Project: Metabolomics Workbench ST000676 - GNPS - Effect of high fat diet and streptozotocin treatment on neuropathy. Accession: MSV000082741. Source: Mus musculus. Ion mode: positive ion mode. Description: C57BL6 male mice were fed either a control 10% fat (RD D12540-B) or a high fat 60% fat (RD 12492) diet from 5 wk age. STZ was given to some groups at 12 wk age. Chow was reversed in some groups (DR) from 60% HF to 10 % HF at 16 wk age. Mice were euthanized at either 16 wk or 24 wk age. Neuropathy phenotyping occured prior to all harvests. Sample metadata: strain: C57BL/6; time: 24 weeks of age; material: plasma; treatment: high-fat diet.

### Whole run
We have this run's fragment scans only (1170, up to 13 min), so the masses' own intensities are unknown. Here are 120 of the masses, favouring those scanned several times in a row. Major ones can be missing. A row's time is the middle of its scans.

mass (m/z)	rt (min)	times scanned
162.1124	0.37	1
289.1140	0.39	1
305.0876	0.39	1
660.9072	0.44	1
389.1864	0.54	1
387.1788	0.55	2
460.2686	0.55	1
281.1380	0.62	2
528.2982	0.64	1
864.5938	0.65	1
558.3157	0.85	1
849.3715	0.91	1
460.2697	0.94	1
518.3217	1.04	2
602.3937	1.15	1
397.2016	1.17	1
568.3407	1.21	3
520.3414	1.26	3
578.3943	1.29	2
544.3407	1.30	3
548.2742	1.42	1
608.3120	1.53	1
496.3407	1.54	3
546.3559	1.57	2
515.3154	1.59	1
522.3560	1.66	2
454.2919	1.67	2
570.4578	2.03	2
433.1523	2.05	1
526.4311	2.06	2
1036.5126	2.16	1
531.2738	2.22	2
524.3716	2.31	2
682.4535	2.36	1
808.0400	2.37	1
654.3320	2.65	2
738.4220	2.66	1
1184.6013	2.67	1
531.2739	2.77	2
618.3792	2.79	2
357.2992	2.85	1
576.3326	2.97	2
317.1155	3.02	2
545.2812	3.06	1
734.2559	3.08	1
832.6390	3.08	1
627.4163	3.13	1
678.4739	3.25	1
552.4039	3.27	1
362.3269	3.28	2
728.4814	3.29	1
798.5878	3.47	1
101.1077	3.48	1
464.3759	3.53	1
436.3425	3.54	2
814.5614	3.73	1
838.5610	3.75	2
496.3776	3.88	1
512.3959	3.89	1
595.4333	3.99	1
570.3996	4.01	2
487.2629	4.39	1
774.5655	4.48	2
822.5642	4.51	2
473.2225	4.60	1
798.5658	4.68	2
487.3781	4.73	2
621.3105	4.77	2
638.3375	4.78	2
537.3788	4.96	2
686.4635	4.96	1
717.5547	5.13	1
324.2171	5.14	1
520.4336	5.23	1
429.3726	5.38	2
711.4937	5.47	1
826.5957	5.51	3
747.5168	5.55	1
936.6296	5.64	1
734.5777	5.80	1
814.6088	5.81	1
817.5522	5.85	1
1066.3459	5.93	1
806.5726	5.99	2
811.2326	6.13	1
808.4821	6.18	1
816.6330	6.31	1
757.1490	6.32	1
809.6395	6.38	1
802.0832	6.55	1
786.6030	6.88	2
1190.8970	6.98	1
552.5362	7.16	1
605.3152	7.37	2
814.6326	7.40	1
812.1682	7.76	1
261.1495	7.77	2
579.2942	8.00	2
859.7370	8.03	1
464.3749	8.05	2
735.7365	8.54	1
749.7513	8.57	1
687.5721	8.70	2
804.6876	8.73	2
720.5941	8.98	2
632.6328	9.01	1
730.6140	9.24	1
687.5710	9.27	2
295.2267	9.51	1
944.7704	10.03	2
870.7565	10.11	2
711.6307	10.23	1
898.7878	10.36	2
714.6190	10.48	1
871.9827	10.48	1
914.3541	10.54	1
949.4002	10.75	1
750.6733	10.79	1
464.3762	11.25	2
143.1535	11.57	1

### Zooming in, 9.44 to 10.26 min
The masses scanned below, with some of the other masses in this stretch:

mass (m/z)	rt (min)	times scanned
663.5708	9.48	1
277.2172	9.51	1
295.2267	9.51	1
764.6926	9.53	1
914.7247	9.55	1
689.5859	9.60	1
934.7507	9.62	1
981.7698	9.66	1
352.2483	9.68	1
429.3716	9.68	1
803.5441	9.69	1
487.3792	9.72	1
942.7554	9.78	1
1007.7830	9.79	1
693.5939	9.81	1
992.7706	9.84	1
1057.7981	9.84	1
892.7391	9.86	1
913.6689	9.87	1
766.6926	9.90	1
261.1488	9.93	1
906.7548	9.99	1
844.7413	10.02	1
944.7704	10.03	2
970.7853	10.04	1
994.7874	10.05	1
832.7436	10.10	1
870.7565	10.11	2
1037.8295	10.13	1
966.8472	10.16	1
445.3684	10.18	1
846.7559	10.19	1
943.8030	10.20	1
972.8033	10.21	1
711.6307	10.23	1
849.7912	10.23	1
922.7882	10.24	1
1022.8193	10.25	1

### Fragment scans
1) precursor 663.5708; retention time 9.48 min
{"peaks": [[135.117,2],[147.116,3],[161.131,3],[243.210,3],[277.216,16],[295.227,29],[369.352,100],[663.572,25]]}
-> C45H75O3+; most likely C45H74O3 as [M+H]+. No structure assigned. Likely class: Steroids and steroid derivatives.
Peaks: m/z 277.216 C18H29O2+; m/z 295.227 C18H31O3+; m/z 369.352 C27H45+; m/z 663.572 C45H75O3+ precursor
Possible structures for C45H74O3 [M+H]+ (probability): CCCCCc1oc(CCCCCCC(=O)OC2CCC3(C)C(=CCC4C3CCC3(C)C(C(C)CCCC(C)C)CCC43)C2)c(C)c1C (0.14); something else (0.86)

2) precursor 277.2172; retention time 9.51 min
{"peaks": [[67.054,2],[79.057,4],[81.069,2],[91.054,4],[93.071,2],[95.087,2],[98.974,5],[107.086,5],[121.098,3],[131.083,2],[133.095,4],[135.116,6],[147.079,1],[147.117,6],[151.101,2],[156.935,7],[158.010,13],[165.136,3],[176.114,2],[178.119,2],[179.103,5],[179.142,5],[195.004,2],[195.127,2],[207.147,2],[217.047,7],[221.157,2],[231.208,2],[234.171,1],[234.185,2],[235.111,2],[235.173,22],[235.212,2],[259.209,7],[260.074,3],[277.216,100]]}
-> Ion formula probably C18H29O2+.

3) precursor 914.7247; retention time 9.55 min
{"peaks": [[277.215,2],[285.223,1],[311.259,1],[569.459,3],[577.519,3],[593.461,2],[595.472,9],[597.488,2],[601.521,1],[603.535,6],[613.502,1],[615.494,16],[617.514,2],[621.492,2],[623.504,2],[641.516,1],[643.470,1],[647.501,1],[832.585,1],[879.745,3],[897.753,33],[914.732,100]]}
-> Level 3: TG 56:11 | C59H92O6 | [M+NH4]+.
Peaks: m/z 277.215 C18H29O2+; m/z 577.519 C37H69O4+; m/z 595.472 C39H63O4+; m/z 597.488 C39H65O4+; m/z 603.535 C39H71O4+; m/z 617.514 C39H69O5+; m/z 623.504 C41H67O4+; m/z 914.732 C59H96NO6+ precursor

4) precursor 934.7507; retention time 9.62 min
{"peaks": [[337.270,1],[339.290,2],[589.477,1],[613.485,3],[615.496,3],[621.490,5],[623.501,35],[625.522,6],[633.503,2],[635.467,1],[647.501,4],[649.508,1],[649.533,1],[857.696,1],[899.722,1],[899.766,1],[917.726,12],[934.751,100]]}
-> C59H100NO7+; most likely C59H96O7 as [M+NH4]+. No structure assigned. Likely class: Glycerolipids.
Peaks: m/z 339.290 C21H39O3+; m/z 615.496 C39H67O5+; m/z 621.490 C41H65O4+; m/z 623.501 C41H67O4+; m/z 647.501 C43H67O4+; m/z 917.726 C59H97O7+ loss of NH3; m/z 934.751 C59H100NO7+ precursor

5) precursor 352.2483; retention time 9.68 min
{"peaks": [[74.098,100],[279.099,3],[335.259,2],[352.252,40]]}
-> The ion is C20H34NO4+. A better scan would help confirm this.

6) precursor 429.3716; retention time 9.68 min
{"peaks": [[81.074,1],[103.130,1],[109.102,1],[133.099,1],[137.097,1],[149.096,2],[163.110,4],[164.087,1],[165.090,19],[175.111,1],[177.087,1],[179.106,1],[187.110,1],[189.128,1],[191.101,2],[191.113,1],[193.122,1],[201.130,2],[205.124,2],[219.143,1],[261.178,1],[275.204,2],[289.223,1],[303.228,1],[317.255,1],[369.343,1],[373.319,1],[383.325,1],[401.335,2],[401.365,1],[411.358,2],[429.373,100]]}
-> Ion formula probably C29H49O2+. A better scan would help confirm this.
Peaks: m/z 149.096 C10H13O+; m/z 165.090 C10H13O2+; m/z 175.111 C12H15O+; m/z 193.122 C12H17O2+; m/z 429.373 C29H49O2+ precursor

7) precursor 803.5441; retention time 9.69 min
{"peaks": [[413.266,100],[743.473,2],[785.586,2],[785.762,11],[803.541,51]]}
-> Ion formula probably C48H76NaO8+. Likely class: Benzene and substituted derivatives.

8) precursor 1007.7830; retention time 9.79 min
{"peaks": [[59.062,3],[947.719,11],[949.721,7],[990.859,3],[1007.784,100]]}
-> The ion is C65H103N2O6+. Another ion of the same compound would help confirm this.

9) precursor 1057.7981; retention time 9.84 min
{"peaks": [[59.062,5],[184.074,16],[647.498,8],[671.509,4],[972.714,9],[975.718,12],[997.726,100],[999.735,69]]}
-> Ion formula probably C69H105N2O6+. Another ion of the same compound would help confirm this.
Peaks: m/z 647.498 C38H67N2O6+; m/z 997.726 C67H97O6+ loss of C2H8N2; m/z 999.735 C66H97NO6+•

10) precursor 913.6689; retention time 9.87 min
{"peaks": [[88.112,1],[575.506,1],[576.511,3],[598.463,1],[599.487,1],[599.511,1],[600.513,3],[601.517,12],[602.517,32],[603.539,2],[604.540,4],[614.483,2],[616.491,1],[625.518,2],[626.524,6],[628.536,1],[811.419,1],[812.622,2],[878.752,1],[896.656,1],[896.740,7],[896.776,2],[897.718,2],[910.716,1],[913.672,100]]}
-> Ion formula probably C57H94KO6+.
Peaks: m/z 600.513 C39H68O4+•; m/z 601.517 C39H69O4+; m/z 602.517 C41H71K+•; m/z 604.540 C39H72O4+•; m/z 626.524 C41H70O4+•; m/z 913.672 C57H94KO6+ precursor

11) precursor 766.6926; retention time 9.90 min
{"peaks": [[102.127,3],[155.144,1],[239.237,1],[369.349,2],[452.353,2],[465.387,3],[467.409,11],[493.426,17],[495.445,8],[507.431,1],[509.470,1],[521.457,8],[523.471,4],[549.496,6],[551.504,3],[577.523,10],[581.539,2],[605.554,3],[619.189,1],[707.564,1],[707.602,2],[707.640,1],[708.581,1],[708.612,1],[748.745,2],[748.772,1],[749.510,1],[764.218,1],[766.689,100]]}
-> The ion is C47H92NO6+. Likely class: Glycerolipids.
Peaks: m/z 467.409 C29H55O4+; m/z 493.426 C31H57O4+; m/z 521.457 C33H61O4+; m/z 523.471 C33H63O4+; m/z 551.504 C35H67O4+; m/z 708.612 C43H82NO6+ loss of C4H10; m/z 766.689 C47H92NO6+ precursor

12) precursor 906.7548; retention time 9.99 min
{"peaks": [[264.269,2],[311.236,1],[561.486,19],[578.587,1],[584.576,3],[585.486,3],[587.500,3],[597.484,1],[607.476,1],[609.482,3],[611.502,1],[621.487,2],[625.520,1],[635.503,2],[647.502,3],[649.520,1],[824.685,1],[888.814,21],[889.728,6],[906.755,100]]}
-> The ion is C58H100NO6+. Likely class: Glycerolipids.
Peaks: m/z 264.269 C18H34N+; m/z 311.236 C22H31O+; m/z 561.486 C36H65O4+; m/z 578.587 C38H76NO2+; m/z 584.576 C40H74NO+; m/z 585.486 C38H65O4+; m/z 587.500 C38H67O4+; m/z 621.487 C41H65O4+; m/z 635.503 C42H67O4+; m/z 647.502 C43H67O4+; m/z 889.728 C58H97O6+ loss of NH3; m/z 906.755 C58H100NO6+ precursor

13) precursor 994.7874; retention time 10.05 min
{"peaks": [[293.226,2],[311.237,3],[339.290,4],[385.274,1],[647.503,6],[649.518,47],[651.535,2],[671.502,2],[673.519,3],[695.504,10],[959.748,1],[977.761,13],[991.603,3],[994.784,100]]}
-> Level 3: TG 62:13 | C65H100O6 | [M+NH4]+. Sum composition; the individual chains are not resolved.
Peaks: m/z 293.226 C22H29+; m/z 311.237 C22H31O+; m/z 339.290 C21H39O3+; m/z 647.503 C43H67O4+; m/z 649.518 C43H69O4+; m/z 651.535 C43H71O4+; m/z 671.502 C45H67O4+; m/z 673.519 C45H69O4+; m/z 695.504 C47H67O4+; m/z 977.761 C65H101O6+ loss of NH3; m/z 994.784 C65H104NO6+ precursor

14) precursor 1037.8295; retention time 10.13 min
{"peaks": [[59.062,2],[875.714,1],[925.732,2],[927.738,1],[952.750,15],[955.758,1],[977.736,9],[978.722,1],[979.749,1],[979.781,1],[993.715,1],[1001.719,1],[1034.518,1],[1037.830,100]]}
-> Ion formula probably C67H109N2O6+. Another ion of the same compound would help confirm this.
Peaks: m/z 925.732 C61H97O6+ loss of C6H12N2; m/z 927.738 C61H99O6+ loss of C6H10N2; m/z 952.750 C66H98NO3+; m/z 955.758 C65H99N2O3+; m/z 979.749 C63H99N2O6+ loss of C4H10; m/z 979.781 C64H103N2O5+ loss of C3H6O; m/z 1037.830 C67H109N2O6+ precursor

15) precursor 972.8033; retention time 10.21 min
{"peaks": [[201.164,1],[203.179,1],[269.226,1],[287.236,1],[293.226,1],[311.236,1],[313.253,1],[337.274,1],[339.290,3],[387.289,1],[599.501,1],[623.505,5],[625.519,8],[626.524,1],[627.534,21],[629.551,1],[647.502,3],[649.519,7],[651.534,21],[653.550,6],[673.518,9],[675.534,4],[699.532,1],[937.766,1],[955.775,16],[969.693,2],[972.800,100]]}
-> The ion is C63H106NO6+. Likely class: Glycerolipids.
Peaks: m/z 203.179 C15H23+; m/z 269.226 C20H29+; m/z 287.236 C20H31O+; m/z 311.236 C22H31O+; m/z 337.274 C21H37O3+; m/z 339.290 C21H39O3+; m/z 625.519 C41H69O4+; m/z 627.534 C41H71O4+; m/z 629.551 C41H73O4+; m/z 647.502 C43H67O4+; m/z 649.519 C43H69O4+; m/z 651.534 C43H71O4+; m/z 653.550 C43H73O4+; m/z 673.518 C45H69O4+; m/z 675.534 C45H71O4+; m/z 937.766 C63H101O5+ loss of H2O + NH3; m/z 955.775 C63H103O6+ loss of NH3; m/z 972.800 C63H106NO6+ precursor

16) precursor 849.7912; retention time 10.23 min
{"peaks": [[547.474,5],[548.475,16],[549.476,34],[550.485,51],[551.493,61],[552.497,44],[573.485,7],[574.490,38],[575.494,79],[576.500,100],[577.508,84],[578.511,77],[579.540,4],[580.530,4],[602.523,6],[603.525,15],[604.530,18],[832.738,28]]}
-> Ion formula probably C54H105O6+. Another ion of the same compound would help confirm this.

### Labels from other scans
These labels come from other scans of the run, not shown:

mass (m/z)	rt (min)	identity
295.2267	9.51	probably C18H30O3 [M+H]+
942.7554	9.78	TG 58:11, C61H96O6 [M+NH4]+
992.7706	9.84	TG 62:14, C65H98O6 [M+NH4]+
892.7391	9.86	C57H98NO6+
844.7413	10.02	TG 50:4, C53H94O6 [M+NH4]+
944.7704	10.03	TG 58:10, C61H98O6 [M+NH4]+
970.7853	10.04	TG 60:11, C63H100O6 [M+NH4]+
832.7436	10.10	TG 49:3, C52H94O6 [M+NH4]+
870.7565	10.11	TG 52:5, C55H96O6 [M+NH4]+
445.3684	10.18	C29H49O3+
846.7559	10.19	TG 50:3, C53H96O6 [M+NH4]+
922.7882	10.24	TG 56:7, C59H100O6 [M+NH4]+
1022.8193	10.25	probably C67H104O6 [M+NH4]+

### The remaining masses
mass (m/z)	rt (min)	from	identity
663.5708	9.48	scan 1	probably C45H74O3 [M+H]+
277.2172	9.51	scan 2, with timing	probably [M+H-H2O]+ of the molecule that gives 295.2267 (C18H30O3)
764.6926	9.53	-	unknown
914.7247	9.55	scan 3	TG 56:11, C59H92O6 [M+NH4]+
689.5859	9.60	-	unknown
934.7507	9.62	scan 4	probably C59H96O7 [M+NH4]+
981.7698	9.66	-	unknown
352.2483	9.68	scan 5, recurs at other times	probably C20H34NO4+ (perhaps background, or a peak's tail)
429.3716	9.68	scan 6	tentatively C29H49O2+
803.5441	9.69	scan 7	tentatively C48H76NaO8+
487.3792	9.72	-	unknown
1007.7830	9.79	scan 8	probably C65H103N2O6+
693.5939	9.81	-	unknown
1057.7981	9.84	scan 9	tentatively C69H105N2O6+
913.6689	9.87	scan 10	tentatively C57H94KO6+
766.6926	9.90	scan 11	C47H92NO6+
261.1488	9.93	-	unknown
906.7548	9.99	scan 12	C58H100NO6+
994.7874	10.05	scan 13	TG 62:13, C65H100O6 [M+NH4]+
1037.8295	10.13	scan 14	tentatively C67H109N2O6+
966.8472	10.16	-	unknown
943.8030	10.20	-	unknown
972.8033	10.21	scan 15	C63H106NO6+
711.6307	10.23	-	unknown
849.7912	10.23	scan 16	tentatively C54H105O6+

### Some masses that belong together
- At 9.51 min, 2 masses probably come from one molecule, C18H30O3: 295.2267 [M+H]+ and 277.2172 [M+H-H2O]+.